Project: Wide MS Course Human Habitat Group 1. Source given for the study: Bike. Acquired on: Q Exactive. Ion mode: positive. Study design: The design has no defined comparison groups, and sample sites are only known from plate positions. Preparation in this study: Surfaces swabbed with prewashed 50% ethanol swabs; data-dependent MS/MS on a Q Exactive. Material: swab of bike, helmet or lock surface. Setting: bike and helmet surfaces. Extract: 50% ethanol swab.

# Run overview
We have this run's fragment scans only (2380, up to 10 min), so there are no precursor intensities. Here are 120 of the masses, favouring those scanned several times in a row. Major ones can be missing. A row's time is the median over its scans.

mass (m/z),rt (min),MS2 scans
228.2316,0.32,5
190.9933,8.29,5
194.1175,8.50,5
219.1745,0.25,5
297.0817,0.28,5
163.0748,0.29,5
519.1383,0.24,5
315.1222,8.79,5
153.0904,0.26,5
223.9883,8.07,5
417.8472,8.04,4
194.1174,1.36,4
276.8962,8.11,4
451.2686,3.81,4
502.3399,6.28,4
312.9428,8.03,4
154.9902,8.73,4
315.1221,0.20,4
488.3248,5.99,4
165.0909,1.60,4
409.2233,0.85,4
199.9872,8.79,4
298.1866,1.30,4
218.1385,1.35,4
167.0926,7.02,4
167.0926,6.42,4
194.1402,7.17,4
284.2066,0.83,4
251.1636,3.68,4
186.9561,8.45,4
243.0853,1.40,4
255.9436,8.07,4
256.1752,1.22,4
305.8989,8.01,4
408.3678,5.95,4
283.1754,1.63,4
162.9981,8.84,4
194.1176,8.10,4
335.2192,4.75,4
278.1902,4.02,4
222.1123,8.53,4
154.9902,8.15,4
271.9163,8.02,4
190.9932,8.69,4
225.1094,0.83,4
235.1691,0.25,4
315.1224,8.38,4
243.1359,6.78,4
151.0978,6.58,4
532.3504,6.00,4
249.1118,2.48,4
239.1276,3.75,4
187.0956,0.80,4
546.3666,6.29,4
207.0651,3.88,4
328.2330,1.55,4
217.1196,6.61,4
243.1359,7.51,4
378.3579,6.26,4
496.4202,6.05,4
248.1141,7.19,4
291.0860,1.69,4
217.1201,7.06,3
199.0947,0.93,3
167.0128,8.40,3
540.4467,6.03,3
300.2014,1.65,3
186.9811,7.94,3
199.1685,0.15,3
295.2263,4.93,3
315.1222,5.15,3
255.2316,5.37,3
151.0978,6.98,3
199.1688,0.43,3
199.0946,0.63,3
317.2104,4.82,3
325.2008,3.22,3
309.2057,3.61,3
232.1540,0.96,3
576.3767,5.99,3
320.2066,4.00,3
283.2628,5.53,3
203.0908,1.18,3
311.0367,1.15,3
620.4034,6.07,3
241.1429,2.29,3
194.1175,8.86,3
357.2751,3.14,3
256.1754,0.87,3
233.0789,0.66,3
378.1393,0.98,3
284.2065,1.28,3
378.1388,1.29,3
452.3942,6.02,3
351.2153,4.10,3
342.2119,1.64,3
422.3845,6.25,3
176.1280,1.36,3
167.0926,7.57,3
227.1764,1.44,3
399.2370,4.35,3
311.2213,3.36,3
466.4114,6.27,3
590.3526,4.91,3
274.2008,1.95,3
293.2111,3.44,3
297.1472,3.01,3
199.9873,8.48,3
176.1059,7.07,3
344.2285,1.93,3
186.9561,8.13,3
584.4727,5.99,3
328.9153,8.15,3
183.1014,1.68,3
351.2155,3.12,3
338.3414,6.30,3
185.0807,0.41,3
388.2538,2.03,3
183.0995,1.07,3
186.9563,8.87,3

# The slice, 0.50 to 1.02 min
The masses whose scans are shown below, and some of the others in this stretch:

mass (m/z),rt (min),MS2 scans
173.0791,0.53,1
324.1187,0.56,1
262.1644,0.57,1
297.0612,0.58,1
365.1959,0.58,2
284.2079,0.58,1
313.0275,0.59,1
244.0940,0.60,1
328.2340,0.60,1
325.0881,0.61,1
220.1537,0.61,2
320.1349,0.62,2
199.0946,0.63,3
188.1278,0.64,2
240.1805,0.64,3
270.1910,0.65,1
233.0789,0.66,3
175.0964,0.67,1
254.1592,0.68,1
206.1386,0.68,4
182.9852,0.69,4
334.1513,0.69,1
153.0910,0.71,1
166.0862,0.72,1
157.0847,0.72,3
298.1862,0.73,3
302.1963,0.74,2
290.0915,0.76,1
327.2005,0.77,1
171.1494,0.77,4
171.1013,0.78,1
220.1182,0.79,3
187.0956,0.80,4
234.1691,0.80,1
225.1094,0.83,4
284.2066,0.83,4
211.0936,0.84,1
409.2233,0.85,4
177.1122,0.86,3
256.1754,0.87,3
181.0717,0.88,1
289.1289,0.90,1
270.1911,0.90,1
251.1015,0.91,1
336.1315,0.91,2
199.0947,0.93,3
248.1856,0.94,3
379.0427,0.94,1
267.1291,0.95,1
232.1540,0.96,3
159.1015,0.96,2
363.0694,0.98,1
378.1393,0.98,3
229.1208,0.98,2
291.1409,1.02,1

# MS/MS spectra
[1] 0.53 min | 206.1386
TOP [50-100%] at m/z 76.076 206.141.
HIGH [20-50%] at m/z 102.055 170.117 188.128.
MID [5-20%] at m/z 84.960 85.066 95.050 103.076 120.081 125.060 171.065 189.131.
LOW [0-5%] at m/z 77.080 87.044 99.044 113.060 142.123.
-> Tentative: Dexpanthenol (C9H19NO4, [M+H]+), CC(C)(CO)C(O)C(=O)NCCCO, or a close isomer. Belongs to Lipids and lipid-like molecules > Fatty Acyls.
Annotated peaks: 206.141 = precursor | 188.128 = C9H18NO3+ (H2O lost) | 170.117 = C9H16NO2+ (2 H2O lost) | 142.123 = C8H16NO+ (CH2O2 + H2O lost) | 113.060 = C6H9O2+ | 103.076 = C5H11O2+ (C4H9NO2 lost) | 102.055 = C4H8NO2+ (C5H12O2 lost) | 95.050 = C6H7O+ | 76.076 = C3H10NO+ (C6H10O3 lost)

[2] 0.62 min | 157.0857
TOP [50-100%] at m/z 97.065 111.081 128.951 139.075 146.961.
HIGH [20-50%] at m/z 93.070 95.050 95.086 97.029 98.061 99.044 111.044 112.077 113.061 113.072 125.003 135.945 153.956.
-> The ion is C8H13O3+. This scan alone may not settle the call.

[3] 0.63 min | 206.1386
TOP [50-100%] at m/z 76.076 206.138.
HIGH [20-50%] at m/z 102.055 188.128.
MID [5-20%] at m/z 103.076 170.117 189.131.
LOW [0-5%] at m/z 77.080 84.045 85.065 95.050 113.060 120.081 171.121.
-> Dexpanthenol, C9H19NO4, [M+H]+, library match (level 2). SMILES CC(C)(CO)C(O)C(=O)NCCCO. Belongs to Lipids and lipid-like molecules > Fatty Acyls.
Annotated peaks: 206.138 = precursor | 188.128 = C9H18NO3+ (H2O lost) | 170.117 = C9H16NO2+ (2 H2O lost) | 113.060 = C6H9O2+ | 103.076 = C5H11O2+ (C4H9NO2 lost) | 102.055 = C4H8NO2+ (C5H12O2 lost) | 95.050 = C6H7O+ | 85.065 = C5H9O+ (C4H11NO3 lost) | 84.045 = C4H6NO+ | 76.076 = C3H10NO+ (C6H10O3 lost)

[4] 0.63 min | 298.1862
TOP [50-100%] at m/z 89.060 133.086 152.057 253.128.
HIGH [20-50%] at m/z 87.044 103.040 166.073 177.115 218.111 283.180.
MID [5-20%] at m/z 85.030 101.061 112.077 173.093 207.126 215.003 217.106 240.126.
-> Ion formula probably C12H28NO7+. This scan alone may not settle the call. Estimated probability 0.78.
Annotated peaks: 253.128 = C10H21O7+ (C2H7N lost) | 207.126 = C12H17NO2+• | 177.115 = C11H15NO+• | 133.086 = C6H13O3+ (C6H15NO4 lost) | 101.061 = C5H9O2+ | 89.060 = C4H9O2+ | 87.044 = C4H7O2+

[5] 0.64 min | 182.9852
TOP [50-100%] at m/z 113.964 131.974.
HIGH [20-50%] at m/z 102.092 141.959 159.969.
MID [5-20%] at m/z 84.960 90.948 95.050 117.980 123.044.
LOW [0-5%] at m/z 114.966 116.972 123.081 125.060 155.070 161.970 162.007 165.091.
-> Probably not a sample metabolite as such: iron adduct ion, FeC5H7N2O2+. Estimated probability 0.70.

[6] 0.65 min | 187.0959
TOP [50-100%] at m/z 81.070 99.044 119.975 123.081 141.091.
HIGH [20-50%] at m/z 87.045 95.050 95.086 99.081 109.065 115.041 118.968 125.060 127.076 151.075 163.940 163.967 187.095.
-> Neutral losses: 2 H2O to 151.075, CH2O2 to 141.091, C2H4O2 to 127.076, CH2O2 + H2O to 123.081. Fragments with one fitting formula: 141.091 C8H13O2+, 127.076 C7H11O2+, 125.060 C7H9O2+, 123.081 C8H11O+, 109.065 C7H9O+, 99.081 C6H11O+, 99.044 C5H7O2+, 95.086 C7H11+, 95.050 C6H7O+, 87.045 C4H7O2+, 81.070 C6H9+. No formula scored well. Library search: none.

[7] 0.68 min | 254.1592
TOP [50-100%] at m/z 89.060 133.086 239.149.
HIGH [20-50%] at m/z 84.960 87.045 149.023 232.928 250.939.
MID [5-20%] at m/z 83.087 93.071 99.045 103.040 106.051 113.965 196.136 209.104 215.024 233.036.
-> Ion formula probably C10H24NO6+.

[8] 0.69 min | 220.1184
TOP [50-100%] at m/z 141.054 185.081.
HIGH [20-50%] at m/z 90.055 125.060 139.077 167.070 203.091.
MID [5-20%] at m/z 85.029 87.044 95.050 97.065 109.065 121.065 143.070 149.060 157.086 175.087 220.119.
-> The ion is C9H18NO5+. Estimated probability 1.00.
Annotated peaks: 220.119 = precursor | 203.091 = C9H15O5+ (NH3 lost) | 185.081 = C9H13O4+ (H2O + NH3 lost) | 167.070 = C9H11O3+ (2 H2O + NH3 lost) | 157.086 = C8H13O3+ (CH5NO2 lost) | 149.060 = C9H9O2+ | 143.070 = C7H11O3+ (C2H7NO2 lost) | 141.054 = C7H9O3+ | 125.060 = C7H9O2+ | 121.065 = C8H9O+ | 109.065 = C7H9O+ | 97.065 = C6H9O+ (C3H9NO4 lost) | 95.050 = C6H7O+ | 87.044 = C4H7O2+ (C5H11NO3 lost) | 85.029 = C4H5O2+ (C5H13NO3 lost)

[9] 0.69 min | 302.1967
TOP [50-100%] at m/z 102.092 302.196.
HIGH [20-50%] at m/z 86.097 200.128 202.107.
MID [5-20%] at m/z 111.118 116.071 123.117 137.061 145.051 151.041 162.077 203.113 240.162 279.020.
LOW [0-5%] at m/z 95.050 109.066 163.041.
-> Tentatively CC1(C)CC(OC(=O)CCC(=O)O)CC(C)(C)N1CCO (C15H27NO5, [M+H]+). This scan alone may not settle the call. Estimated probability 0.62.
Annotated peaks: 302.196 = precursor | 202.107 = C9H16NO4+ (C6H12O lost) | 200.128 = C10H18NO3+ (C5H10O2 lost) | 162.077 = C6H12NO4+ (C9H16O lost) | 123.117 = C9H15+ (C6H13NO5 lost) | 116.071 = C5H10NO2+ (C10H18O3 lost) | 109.066 = C7H9O+ (C8H19NO4 lost) | 102.092 = C5H12NO+ | 86.097 = C5H12N+
Structure candidates for C15H27NO5 [M+H]+, most likely first: CC1(C)CC(OC(=O)CCC(=O)O)CC(C)(C)N1CCO 0.62 | something else 0.38

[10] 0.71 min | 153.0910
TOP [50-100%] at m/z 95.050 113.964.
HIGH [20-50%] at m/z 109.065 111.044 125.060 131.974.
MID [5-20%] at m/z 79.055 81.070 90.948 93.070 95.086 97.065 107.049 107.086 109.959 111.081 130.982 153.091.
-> Likely formula C9H12O2 ([M+H]+, ion C9H13O2+). Estimated probability 0.70.
Annotated peaks: 153.091 = precursor | 125.060 = C7H9O2+ (C2H4 lost) | 111.081 = C7H11O+ (C2H2O lost) | 111.044 = C6H7O2+ (C3H6 lost) | 109.065 = C7H9O+ (C2H4O lost) | 107.086 = C8H11+ (CH2O2 lost) | 107.049 = C7H7O+ (C2H6O lost) | 97.065 = C6H9O+ (C3H4O lost) | 95.086 = C7H11+ (C2H2O2 lost) | 95.050 = C6H7O+ (C3H6O lost) | 93.070 = C7H9+ (C2H4O2 lost) | 81.070 = C6H9+ (C3H4O2 lost) | 79.055 = C6H7+ (C3H6O2 lost)

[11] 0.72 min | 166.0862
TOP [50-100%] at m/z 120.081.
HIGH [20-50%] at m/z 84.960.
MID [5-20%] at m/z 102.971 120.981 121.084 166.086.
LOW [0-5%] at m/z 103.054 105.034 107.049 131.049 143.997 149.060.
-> Likely Phenylalanine, NC(Cc1ccccc1)C(=O)O (C9H11NO2, [M+H]+). Estimated probability 0.83.
Annotated peaks: 166.086 = precursor | 120.081 = C8H10N+ phenylalanine immonium
Structure candidates for C9H11NO2 [M+H]+, most likely first: Phenylalanine, NC(Cc1ccccc1)C(=O)O 0.83 | something else 0.17

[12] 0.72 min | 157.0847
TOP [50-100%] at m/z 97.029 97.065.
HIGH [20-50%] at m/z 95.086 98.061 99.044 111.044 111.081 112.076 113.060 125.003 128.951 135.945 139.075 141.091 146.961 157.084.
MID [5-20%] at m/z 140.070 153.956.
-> Neutral losses: H2O to 139.075, CH2O2 to 111.081. Fragments with one fitting formula: 113.060 C6H9O2+, 112.076 C6H10NO+, 111.081 C7H11O+, 111.044 C6H7O2+, 99.044 C5H7O2+, 97.065 C6H9O+, 97.029 C5H5O2+, 95.086 C7H11+. No formula scored well. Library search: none.

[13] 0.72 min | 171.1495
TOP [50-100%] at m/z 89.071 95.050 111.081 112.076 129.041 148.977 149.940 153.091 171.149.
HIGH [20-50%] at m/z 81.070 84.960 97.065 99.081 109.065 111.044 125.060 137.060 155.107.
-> Ion formula probably C9H19N2O+. This scan alone may not settle the call. Much of the strong signal is not assigned to this ion.

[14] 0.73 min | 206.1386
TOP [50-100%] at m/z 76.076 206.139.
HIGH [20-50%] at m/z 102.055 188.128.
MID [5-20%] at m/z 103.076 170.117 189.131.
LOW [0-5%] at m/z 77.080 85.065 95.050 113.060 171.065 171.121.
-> Level 2: Dexpanthenol | C9H19NO4 | [M+H]+ | C(CO)CNC(=O)C(O)C(C)(C)CO. Belongs to Fatty Acyls.
Annotated peaks: 206.139 = precursor | 188.128 = C9H18NO3+ (H2O lost) | 170.117 = C9H16NO2+ (2 H2O lost) | 113.060 = C6H9O2+ | 103.076 = C5H11O2+ (C4H9NO2 lost) | 102.055 = C4H8NO2+ (C5H12O2 lost) | 95.050 = C6H7O+ | 85.065 = C5H9O+ (C4H11NO3 lost) | 76.076 = C3H10NO+ (C6H10O3 lost)

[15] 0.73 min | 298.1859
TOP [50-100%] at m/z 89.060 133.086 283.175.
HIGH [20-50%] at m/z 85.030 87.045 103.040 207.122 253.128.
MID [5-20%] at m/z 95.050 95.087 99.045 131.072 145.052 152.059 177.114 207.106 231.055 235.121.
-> Likely formula C12H24O7 ([M+NH4]+, ion C12H28NO7+). Estimated probability 0.76.
Annotated peaks: 207.122 = C9H19O5+ (C3H9NO2 lost) | 177.114 = C11H15NO+• | 133.086 = C6H13O3+ (C6H15NO4 lost) | 99.045 = C5H7O2+ | 95.050 = C6H7O+ | 89.060 = C4H9O2+ | 87.045 = C4H7O2+

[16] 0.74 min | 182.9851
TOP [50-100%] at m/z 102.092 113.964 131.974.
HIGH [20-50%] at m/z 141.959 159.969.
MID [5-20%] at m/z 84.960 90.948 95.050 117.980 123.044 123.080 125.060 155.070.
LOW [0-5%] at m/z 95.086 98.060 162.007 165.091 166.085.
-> Probably not a sample metabolite as such: iron adduct ion, FeC5H7N2O2+. Estimated probability 0.70.

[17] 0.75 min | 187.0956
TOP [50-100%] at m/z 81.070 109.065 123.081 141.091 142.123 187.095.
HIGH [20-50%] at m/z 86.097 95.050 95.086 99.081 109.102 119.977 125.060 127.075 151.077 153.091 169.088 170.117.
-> Neutral losses: CH2O2 to 141.091, C2H4O2 to 127.075, CH2O2 + H2O to 123.081. Fragments with one fitting formula: 141.091 C8H13O2+, 127.075 C7H11O2+, 125.060 C7H9O2+, 123.081 C8H11O+, 109.102 C8H13+, 109.065 C7H9O+, 99.081 C6H11O+, 95.086 C7H11+, 95.050 C6H7O+, 81.070 C6H9+. No formula scored well. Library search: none.

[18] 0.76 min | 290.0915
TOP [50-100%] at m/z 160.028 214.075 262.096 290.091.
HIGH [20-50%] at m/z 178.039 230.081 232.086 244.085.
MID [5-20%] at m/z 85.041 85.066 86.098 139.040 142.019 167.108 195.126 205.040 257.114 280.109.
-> Likely metal adduct ion. Estimated probability 0.57.

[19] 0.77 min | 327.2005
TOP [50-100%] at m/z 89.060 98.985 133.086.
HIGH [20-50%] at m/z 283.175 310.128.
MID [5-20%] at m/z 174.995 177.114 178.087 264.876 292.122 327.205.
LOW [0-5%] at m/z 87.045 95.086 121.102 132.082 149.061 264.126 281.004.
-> [M+H]+ of C14H30O8: heptaethylene glycol, OCCOCCOCCOCCOCCOCCOCCO, or an isomer much like it. Estimated probability 0.94. Likely class: Organooxygen compounds.
Annotated peaks: 327.205 = precursor | 283.175 = C12H27O7+ (C2H4O lost) | 149.061 = C9H9O2+ | 133.086 = C6H13O3+ (C8H18O5 lost) | 121.102 = C9H13+ | 95.086 = C7H11+ | 89.060 = C4H9O2+
Structure candidates for C14H30O8 [M+H]+, most likely first: heptaethylene glycol, OCCOCCOCCOCCOCCOCCOCCO 0.46 | something else 0.54

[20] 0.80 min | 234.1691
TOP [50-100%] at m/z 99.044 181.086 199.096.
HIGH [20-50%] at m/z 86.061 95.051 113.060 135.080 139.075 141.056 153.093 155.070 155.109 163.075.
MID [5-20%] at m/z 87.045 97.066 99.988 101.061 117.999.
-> Ion formula probably C11H24NO4+. This scan alone may not settle the call. Much of the strong signal is not assigned to this ion.

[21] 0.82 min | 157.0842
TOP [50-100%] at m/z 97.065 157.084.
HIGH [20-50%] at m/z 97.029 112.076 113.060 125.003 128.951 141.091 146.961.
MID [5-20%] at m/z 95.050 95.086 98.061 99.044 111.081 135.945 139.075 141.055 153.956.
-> Ion formula probably C6H14NaO3+. The call may need more than this one scan. Much of the strong signal is not assigned to this ion.

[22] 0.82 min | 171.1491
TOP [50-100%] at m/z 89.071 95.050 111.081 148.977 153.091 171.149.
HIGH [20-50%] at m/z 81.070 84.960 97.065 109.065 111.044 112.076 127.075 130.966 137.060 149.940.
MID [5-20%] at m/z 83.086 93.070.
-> Ion formula probably C9H19N2O+. This scan alone may not settle the call. Much of the strong signal is not assigned to this ion.

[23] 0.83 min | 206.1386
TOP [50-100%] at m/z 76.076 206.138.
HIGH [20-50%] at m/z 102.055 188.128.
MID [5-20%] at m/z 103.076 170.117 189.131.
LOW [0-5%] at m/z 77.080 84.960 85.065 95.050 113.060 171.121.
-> [M+H]+ of Dexpanthenol (C9H19NO4); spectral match. CC(C)(CO)C(O)C(=O)NCCCO. Compound class: Lipids and lipid-like molecules / Fatty Acyls.
Annotated peaks: 206.138 = precursor | 188.128 = C9H18NO3+ (H2O lost) | 170.117 = C9H16NO2+ (2 H2O lost) | 113.060 = C6H9O2+ | 103.076 = C5H11O2+ (C4H9NO2 lost) | 102.055 = C4H8NO2+ (C5H12O2 lost) | 95.050 = C6H7O+ | 85.065 = C5H9O+ (C4H11NO3 lost) | 76.076 = C3H10NO+ (C6H10O3 lost)

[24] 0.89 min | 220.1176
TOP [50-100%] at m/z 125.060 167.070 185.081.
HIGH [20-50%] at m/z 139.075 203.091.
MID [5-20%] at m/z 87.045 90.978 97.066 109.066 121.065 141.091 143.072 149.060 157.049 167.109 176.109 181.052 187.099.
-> Likely formula C9H14O5 ([M+NH4]+, ion C9H18NO5+). Estimated probability 0.96.
Annotated peaks: 203.091 = C9H15O5+ (NH3 lost) | 185.081 = C9H13O4+ (H2O + NH3 lost) | 167.070 = C9H11O3+ (2 H2O + NH3 lost) | 157.049 = C7H9O4+ | 149.060 = C9H9O2+ | 141.091 = C8H13O2+ (CH5NO3 lost) | 139.075 = C8H11O2+ | 125.060 = C7H9O2+ | 121.065 = C8H9O+
Structure candidates for C9H14O5 [M+NH4]+, most likely first: 3-hydroxy-4-(6-oxooxan-2-yl)butanoic acid, O=C(O)CC(O)CC1CCCC(=O)O1 0.04 | 4-oxononanedioic acid, O=C(O)CCCCC(=O)CCC(=O)O 0.04 | O=C(O)CCC1CCC(CC(=O)O)O1 (in silico) 0.03 | something else 0.89

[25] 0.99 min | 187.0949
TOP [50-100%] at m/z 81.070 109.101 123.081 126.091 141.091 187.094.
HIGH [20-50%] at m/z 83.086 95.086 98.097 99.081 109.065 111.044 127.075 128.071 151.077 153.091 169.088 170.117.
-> Neutral losses: CH2O2 to 141.091. Fragments with one fitting formula: 141.091 C8H13O2+, 128.071 C6H10NO2+, 127.075 C7H11O2+, 126.091 C7H12NO+, 123.081 C8H11O+, 111.044 C6H7O2+, 109.101 C8H13+, 109.065 C7H9O+, 99.081 C6H11O+. No formula scored well. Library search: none.

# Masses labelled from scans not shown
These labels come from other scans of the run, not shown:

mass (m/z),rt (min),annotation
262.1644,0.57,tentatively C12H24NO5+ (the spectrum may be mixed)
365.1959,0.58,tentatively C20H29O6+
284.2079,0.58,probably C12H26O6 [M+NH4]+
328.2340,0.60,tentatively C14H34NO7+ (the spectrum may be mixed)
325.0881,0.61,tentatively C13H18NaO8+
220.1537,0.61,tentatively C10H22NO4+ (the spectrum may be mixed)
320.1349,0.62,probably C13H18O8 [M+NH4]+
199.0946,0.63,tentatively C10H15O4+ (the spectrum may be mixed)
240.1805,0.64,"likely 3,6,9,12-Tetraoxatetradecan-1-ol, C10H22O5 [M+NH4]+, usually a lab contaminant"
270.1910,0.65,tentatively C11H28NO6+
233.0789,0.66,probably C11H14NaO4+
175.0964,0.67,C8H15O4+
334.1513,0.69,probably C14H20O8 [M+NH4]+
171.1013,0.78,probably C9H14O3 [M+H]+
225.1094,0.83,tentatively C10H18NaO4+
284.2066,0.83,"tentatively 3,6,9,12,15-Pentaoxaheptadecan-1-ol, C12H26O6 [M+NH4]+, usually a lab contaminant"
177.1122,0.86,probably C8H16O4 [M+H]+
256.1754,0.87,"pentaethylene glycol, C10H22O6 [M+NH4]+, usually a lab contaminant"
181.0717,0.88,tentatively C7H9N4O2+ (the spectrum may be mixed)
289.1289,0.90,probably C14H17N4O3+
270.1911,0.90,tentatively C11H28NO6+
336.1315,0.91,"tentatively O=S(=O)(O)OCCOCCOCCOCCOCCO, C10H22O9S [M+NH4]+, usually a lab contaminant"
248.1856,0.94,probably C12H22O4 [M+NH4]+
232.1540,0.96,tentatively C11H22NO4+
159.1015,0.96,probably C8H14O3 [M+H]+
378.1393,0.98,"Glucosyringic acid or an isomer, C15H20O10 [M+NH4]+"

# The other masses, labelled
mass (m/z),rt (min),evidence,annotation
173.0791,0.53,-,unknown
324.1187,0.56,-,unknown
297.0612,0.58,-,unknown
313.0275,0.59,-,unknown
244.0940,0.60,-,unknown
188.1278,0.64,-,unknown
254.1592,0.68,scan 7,tentatively C10H24NO6+
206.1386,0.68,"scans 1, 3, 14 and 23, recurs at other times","putatively Dexpanthenol, C9H19NO4 [M+H]+ (perhaps background, or a peak's tail)"
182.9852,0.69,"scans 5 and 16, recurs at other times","probably an iron adduct ion (perhaps background, or a peak's tail)"
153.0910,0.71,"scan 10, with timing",probably [M+H-H2O]+ of the molecule that gives 171.1013 (C9H14O3)
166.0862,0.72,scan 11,"likely Phenylalanine, C9H11NO2 [M+H]+"
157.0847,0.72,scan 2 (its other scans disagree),probably C8H13O3+
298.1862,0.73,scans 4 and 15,probably C12H24O7 [M+NH4]+
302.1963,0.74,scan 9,"tentatively CC1(C)CC(OC(=O)CCC(=O)O)CC(C)(C)N1CCO, C15H27NO5 [M+H]+, usually a lab contaminant"
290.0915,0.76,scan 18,probably a metal adduct ion
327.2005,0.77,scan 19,"heptaethylene glycol or an isomer, C14H30O8 [M+H]+, usually a lab contaminant"
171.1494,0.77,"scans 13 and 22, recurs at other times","tentatively C9H19N2O+ (the spectrum may be mixed) (perhaps background, or a peak's tail)"
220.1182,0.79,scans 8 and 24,probably C9H14O5 [M+NH4]+
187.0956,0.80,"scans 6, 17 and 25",unknown
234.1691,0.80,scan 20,tentatively C11H24NO4+ (the spectrum may be mixed)
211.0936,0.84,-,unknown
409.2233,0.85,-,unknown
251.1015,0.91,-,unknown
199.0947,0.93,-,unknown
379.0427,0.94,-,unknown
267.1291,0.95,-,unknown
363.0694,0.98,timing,"probably [M+2Na-H]+ of the molecule that gives 336.1315 (tentatively O=S(=O)(O)OCCOCCOCCOCCOCCO), usually a lab contaminant"
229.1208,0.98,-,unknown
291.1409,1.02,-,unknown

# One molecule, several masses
- At 0.78 min, 2 masses probably come from one molecule, C9H14O3: 171.1013 [M+H]+ and 153.0910 [M+H-H2O]+.
- At 0.91 min, 2 masses probably come from one molecule, tentatively O=S(=O)(O)OCCOCCOCCOCCOCCO (C10H22O9S), usually a lab contaminant: 336.1315 [M+NH4]+ and 363.0694 [M+2Na-H]+.